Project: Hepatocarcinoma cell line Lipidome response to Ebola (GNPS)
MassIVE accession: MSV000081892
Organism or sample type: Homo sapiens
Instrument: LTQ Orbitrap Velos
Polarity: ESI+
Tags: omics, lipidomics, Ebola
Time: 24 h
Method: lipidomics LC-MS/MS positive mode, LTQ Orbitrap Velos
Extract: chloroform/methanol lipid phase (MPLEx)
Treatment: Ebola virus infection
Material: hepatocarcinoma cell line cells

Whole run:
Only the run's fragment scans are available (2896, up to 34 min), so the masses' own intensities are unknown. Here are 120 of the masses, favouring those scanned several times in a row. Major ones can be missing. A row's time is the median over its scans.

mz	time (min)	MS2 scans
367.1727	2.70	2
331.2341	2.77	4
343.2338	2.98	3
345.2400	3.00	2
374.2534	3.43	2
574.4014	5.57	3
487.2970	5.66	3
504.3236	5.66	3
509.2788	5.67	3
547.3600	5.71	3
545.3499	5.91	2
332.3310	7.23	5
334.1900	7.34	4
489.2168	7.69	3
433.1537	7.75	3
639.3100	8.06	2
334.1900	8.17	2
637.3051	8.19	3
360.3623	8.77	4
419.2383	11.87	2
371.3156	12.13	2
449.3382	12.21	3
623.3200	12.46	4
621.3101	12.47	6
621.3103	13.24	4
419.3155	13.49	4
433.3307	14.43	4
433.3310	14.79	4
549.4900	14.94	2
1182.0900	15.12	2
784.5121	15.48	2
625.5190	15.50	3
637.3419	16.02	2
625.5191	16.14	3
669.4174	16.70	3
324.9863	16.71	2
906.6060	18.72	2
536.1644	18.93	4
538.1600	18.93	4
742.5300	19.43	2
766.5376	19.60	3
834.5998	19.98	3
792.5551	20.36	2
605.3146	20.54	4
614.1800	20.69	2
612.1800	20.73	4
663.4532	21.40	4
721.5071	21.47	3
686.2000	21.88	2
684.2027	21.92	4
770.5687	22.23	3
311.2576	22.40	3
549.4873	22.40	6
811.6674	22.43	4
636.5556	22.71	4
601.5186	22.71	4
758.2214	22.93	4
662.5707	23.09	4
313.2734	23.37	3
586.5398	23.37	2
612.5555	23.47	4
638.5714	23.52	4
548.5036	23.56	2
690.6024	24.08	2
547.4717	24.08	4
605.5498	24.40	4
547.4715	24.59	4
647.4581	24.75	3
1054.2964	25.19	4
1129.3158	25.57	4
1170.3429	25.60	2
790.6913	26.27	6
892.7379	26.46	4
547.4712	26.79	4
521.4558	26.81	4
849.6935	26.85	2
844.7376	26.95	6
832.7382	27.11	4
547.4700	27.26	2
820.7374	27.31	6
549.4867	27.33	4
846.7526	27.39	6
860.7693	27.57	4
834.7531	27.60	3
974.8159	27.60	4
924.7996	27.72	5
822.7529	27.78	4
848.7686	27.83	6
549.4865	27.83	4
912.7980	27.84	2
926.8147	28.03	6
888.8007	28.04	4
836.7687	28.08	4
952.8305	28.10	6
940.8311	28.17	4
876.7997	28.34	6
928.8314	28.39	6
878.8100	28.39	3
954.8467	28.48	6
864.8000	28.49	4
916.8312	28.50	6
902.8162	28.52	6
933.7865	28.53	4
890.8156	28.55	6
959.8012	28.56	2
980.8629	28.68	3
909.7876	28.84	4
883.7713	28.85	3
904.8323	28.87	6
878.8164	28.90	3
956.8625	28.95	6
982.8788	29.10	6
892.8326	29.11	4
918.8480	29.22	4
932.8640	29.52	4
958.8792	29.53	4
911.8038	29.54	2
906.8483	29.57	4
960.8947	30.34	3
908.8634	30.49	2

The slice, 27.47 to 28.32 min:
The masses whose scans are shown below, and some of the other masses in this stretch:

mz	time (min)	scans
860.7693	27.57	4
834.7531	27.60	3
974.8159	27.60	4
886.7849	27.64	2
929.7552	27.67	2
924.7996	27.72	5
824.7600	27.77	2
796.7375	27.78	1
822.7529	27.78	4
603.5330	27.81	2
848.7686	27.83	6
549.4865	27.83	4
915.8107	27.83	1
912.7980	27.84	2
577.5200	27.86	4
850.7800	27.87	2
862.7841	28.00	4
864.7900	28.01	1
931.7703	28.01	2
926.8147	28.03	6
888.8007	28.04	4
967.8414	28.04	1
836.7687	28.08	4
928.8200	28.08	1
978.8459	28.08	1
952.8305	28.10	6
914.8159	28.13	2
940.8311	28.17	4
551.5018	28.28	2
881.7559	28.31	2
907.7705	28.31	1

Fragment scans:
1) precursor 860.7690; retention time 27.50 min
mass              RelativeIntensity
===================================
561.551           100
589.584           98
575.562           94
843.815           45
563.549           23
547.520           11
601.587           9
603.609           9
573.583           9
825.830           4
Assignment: Tentative composition C54H102NO6+. This scan alone may not settle the call.

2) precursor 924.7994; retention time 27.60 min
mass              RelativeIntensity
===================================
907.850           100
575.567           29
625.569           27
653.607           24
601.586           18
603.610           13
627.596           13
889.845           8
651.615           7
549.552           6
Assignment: Tentative composition C59H106NO6+.

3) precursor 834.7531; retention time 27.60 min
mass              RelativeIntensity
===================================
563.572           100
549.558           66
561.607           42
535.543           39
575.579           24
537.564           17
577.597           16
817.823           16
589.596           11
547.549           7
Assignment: Tentative composition C52H100NO6+.

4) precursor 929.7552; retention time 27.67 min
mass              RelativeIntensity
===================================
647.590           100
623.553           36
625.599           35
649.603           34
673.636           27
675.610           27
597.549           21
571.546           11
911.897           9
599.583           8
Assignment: The ion is C59H102NaO6+. This scan alone may not settle the call.

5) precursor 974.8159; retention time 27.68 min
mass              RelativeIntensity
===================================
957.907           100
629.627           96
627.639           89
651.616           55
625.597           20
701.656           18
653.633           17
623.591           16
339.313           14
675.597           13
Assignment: Tentative composition C63H108NO6+.

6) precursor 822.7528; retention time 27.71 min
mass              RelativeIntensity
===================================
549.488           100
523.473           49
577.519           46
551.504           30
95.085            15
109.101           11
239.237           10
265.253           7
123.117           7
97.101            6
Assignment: Level 3: TG 48:1 | C51H96O6 | [M+NH4]+.
Assigned peaks:
  m/z 95.085 C7H11+
  m/z 97.101 C7H13+
  m/z 109.101 C8H13+
  m/z 123.117 C9H15+
  m/z 239.237 C16H31O+
  m/z 265.253 C18H33O+
  m/z 523.473 C33H63O4+
  m/z 549.488 C35H65O4+
  m/z 551.504 C35H67O4+
  m/z 577.519 C37H69O4+

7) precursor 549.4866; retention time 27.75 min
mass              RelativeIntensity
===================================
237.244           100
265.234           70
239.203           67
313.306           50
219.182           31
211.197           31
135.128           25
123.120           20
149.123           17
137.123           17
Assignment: The ion is C35H65O4+. This scan alone may not settle the call. Much of the strong signal is not assigned to this ion.

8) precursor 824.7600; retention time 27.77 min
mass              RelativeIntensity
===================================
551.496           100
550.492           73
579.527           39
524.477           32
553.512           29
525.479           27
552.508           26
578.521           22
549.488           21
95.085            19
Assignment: Tentative composition C51H100NO6+. The selected precursor is its M+2 isotope peak.

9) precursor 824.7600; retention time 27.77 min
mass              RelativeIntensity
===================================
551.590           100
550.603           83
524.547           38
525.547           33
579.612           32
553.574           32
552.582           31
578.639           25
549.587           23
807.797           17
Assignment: Tentative composition C51H100NO6+. The selected precursor is its M+2 isotope peak.

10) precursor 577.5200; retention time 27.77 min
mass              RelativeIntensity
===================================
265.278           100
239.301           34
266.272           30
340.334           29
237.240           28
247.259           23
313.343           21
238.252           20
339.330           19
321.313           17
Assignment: Tentative composition C37H69O4+. This scan alone may not settle the call. Much of the strong signal is not assigned to this ion.

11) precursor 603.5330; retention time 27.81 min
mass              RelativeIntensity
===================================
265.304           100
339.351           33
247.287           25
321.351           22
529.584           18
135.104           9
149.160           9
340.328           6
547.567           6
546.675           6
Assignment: Tentative composition C39H71O4+. This scan alone may not settle the call. Much of the strong signal is not assigned to this ion.

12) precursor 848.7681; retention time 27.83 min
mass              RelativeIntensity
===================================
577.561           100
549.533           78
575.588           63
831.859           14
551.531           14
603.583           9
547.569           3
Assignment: Tentative composition C53H102NO6+.

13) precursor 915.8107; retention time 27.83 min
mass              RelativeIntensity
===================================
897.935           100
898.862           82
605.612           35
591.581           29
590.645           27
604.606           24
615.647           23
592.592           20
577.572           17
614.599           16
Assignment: Tentative composition C57H107N2O6+. This ion alone may not settle the call.

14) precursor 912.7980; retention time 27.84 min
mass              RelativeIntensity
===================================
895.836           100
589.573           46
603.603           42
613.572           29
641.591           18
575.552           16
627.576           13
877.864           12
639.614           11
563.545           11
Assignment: Tentative composition C58H106NO6+. This scan alone may not settle the call.

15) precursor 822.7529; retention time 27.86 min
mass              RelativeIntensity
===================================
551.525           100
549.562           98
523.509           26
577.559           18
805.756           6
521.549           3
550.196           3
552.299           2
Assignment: Tentative composition C51H100NO6+. This scan alone may not settle the call.
Assigned peaks:
  m/z 523.509 C34H67O3+
  m/z 549.562 C37H73O2+

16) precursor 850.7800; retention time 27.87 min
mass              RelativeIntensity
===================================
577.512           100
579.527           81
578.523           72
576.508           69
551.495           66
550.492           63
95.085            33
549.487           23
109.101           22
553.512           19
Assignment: Tentative composition C53H102NO6+. The selected precursor is its M+2 isotope peak.

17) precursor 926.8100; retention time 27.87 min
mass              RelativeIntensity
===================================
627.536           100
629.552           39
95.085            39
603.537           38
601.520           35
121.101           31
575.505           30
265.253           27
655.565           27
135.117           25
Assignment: Tentative composition C59H106NO6+. The selected precursor is its M+2 isotope peak.

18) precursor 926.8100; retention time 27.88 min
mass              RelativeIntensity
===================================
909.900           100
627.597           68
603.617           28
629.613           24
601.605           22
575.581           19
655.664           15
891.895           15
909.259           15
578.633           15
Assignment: Tentative composition C59H106NO6+. The selected precursor is its M+2 isotope peak.

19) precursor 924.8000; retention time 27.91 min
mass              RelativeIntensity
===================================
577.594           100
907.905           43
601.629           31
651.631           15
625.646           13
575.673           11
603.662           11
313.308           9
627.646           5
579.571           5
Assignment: Tentative composition C59H106NO6+.
Assigned peaks:
  m/z 577.594 C39H77O2+
  m/z 579.571 C38H75O3+
  m/z 601.629 C42H81O+
  m/z 627.646 C44H83O+

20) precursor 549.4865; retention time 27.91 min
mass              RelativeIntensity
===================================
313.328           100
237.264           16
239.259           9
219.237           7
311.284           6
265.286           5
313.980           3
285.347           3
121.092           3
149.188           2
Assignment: The ion is C35H65O4+. This scan alone may not settle the call. Much of the strong signal is not assigned to this ion.

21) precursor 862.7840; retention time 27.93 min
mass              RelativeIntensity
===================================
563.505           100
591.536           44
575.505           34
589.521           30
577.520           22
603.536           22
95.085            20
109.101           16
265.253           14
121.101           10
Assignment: triacylglycerol; TG 51:2; C54H100O6; [M+NH4]+.
Assigned peaks:
  m/z 95.085 C7H11+
  m/z 109.101 C8H13+
  m/z 121.101 C9H13+
  m/z 265.253 C18H33O+
  m/z 563.505 C36H67O4+
  m/z 575.505 C37H67O4+
  m/z 577.520 C37H69O4+
  m/z 589.521 C38H69O4+
  m/z 591.536 C38H71O4+
  m/z 603.536 C39H71O4+

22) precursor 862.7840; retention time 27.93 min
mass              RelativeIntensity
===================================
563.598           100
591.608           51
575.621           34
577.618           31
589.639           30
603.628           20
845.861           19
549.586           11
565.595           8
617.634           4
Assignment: Tentative composition C54H104NO6+.

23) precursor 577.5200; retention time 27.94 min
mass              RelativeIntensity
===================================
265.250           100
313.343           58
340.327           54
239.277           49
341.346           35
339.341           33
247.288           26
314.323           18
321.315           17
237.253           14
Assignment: The ion is C37H69O4+. This scan alone may not settle the call. Much of the strong signal is not assigned to this ion.

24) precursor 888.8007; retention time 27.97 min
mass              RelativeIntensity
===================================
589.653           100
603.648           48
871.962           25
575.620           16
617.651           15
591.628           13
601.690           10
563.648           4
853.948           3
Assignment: Tentative composition C56H106NO6+.

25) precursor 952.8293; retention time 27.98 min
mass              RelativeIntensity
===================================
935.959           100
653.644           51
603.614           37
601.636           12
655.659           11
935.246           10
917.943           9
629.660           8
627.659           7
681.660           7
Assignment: Tentative composition C61H110NO6+. This scan alone may not settle the call.

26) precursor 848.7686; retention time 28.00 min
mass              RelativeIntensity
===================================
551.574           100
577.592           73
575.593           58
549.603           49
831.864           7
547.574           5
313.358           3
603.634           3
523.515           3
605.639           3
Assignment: The ion is C53H102NO6+. This scan alone may not settle the call.

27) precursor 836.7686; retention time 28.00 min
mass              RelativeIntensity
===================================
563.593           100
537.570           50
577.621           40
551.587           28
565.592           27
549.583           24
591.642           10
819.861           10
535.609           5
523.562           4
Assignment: Tentative composition C52H102NO6+. This scan alone may not settle the call.

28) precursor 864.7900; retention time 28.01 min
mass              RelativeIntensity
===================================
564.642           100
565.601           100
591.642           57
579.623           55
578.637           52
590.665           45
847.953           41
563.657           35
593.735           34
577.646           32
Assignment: Tentative composition C54H104NO6+. The selected precursor is its M+2 isotope peak.

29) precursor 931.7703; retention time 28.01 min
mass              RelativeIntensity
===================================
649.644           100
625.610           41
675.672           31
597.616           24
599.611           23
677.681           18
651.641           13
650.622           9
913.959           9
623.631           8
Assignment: The ion is C59H104NaO6+. This scan alone may not settle the call.

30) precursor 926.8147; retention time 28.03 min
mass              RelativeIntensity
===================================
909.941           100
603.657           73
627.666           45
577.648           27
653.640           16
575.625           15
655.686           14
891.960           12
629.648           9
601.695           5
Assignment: The ion is C59H108NO6+. This scan alone may not settle the call.

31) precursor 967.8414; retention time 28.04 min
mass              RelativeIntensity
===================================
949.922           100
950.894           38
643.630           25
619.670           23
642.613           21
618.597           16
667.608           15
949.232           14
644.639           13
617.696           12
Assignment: Tentative composition C61H111N2O6+. This ion alone may not settle the call.

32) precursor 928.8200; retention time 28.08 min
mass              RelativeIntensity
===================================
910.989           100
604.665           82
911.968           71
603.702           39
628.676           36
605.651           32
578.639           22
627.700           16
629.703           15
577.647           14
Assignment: Tentative composition C59H108NO6+. The selected precursor is its M+2 isotope peak.

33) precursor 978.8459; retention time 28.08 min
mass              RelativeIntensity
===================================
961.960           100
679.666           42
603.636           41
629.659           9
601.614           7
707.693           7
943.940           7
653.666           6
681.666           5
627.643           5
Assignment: Tentative composition C63H112NO6+. Much of the strong signal is not assigned to this ion.

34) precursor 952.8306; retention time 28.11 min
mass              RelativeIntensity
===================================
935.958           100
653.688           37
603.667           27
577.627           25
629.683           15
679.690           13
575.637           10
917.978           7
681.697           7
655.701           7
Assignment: Tentative composition C61H110NO6+.

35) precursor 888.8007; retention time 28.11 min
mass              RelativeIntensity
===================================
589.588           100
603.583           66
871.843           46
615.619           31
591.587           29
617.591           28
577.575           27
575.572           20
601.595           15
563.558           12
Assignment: Tentative composition C56H106NO6+. This scan alone may not settle the call.

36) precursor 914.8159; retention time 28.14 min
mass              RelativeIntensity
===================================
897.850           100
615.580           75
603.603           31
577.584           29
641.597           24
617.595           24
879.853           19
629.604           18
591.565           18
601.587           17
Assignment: Tentative composition C58H108NO6+.

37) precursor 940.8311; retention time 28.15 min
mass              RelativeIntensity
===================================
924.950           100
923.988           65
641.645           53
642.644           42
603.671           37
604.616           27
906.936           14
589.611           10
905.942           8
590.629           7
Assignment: Tentative composition C60H110NO6+. This scan alone may not settle the call. Much of the strong signal is not assigned to this ion.

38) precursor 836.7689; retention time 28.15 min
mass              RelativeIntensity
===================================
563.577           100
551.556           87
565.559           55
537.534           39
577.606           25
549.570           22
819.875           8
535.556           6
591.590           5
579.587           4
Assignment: The ion is C52H102NO6+. This scan alone may not settle the call.

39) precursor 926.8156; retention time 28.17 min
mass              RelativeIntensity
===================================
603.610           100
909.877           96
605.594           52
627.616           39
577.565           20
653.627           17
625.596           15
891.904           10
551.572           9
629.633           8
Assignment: Tentative composition C59H108NO6+.

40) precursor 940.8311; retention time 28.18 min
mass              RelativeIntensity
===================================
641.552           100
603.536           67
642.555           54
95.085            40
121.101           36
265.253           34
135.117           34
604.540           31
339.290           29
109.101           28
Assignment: Level 3: TG 57:5 | C60H106O6 | [M+NH4]+. Only the total of carbons and double bonds is known.
Assigned peaks:
  m/z 95.085 C7H11+
  m/z 109.101 C8H13+
  m/z 121.101 C9H13+
  m/z 135.117 C10H15+
  m/z 265.253 C18H33O+
  m/z 339.290 C21H39O3+
  m/z 603.536 C39H71O4+
  m/z 641.552 C42H73O4+

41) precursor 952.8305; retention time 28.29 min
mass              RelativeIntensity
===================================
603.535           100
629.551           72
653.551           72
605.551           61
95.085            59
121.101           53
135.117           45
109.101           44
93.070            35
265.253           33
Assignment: Lipid: TG 58:6 (C61H106O6, [M+NH4]+).
Assigned peaks:
  m/z 93.070 C7H9+
  m/z 95.085 C7H11+
  m/z 109.101 C8H13+
  m/z 121.101 C9H13+
  m/z 135.117 C10H15+
  m/z 265.253 C18H33O+
  m/z 603.535 C39H71O4+
  m/z 605.551 C39H73O4+
  m/z 629.551 C41H73O4+
  m/z 653.551 C43H73O4+

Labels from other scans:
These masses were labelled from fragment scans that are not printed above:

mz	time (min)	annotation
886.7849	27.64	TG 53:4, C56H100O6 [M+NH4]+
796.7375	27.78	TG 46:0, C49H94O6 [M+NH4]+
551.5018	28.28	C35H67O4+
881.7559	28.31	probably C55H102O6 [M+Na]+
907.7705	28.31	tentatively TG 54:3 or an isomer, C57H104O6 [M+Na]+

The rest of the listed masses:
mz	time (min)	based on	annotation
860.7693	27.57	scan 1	tentatively C54H102NO6+
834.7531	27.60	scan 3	tentatively C52H100NO6+
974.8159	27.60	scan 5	tentatively C63H108NO6+
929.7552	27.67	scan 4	probably C59H102NaO6+
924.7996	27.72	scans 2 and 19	tentatively C59H106NO6+
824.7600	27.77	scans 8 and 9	perhaps an isotope peak of C51H100NO6+
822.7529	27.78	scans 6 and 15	TG 48:1, C51H96O6 [M+NH4]+
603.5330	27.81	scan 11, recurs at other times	tentatively C39H71O4+ (the spectrum may be mixed) (perhaps background, or a peak's tail)
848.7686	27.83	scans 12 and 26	tentatively C53H102NO6+
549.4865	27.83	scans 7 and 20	probably C35H65O4+ (the spectrum may be mixed)
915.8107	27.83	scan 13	tentatively C57H107N2O6+
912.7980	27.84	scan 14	tentatively C58H106NO6+
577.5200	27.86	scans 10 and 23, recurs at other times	tentatively C37H69O4+ (the spectrum may be mixed) (perhaps background, or a peak's tail)
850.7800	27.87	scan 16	perhaps an isotope peak of C53H102NO6+
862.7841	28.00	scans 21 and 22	TG 51:2, C54H100O6 [M+NH4]+
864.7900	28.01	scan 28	perhaps an isotope peak of C54H104NO6+
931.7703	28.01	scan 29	probably C59H104NaO6+
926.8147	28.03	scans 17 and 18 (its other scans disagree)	perhaps an isotope peak of C59H106NO6+
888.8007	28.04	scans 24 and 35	tentatively C56H106NO6+
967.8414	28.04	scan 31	tentatively C61H111N2O6+
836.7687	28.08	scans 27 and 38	tentatively C52H102NO6+
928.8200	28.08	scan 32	perhaps an isotope peak of C59H108NO6+
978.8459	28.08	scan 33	tentatively C63H112NO6+ (the spectrum may be mixed)
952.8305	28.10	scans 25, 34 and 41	TG 58:6, C61H106O6 [M+NH4]+
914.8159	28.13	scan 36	tentatively C58H108NO6+
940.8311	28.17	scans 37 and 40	TG 57:5, C60H106O6 [M+NH4]+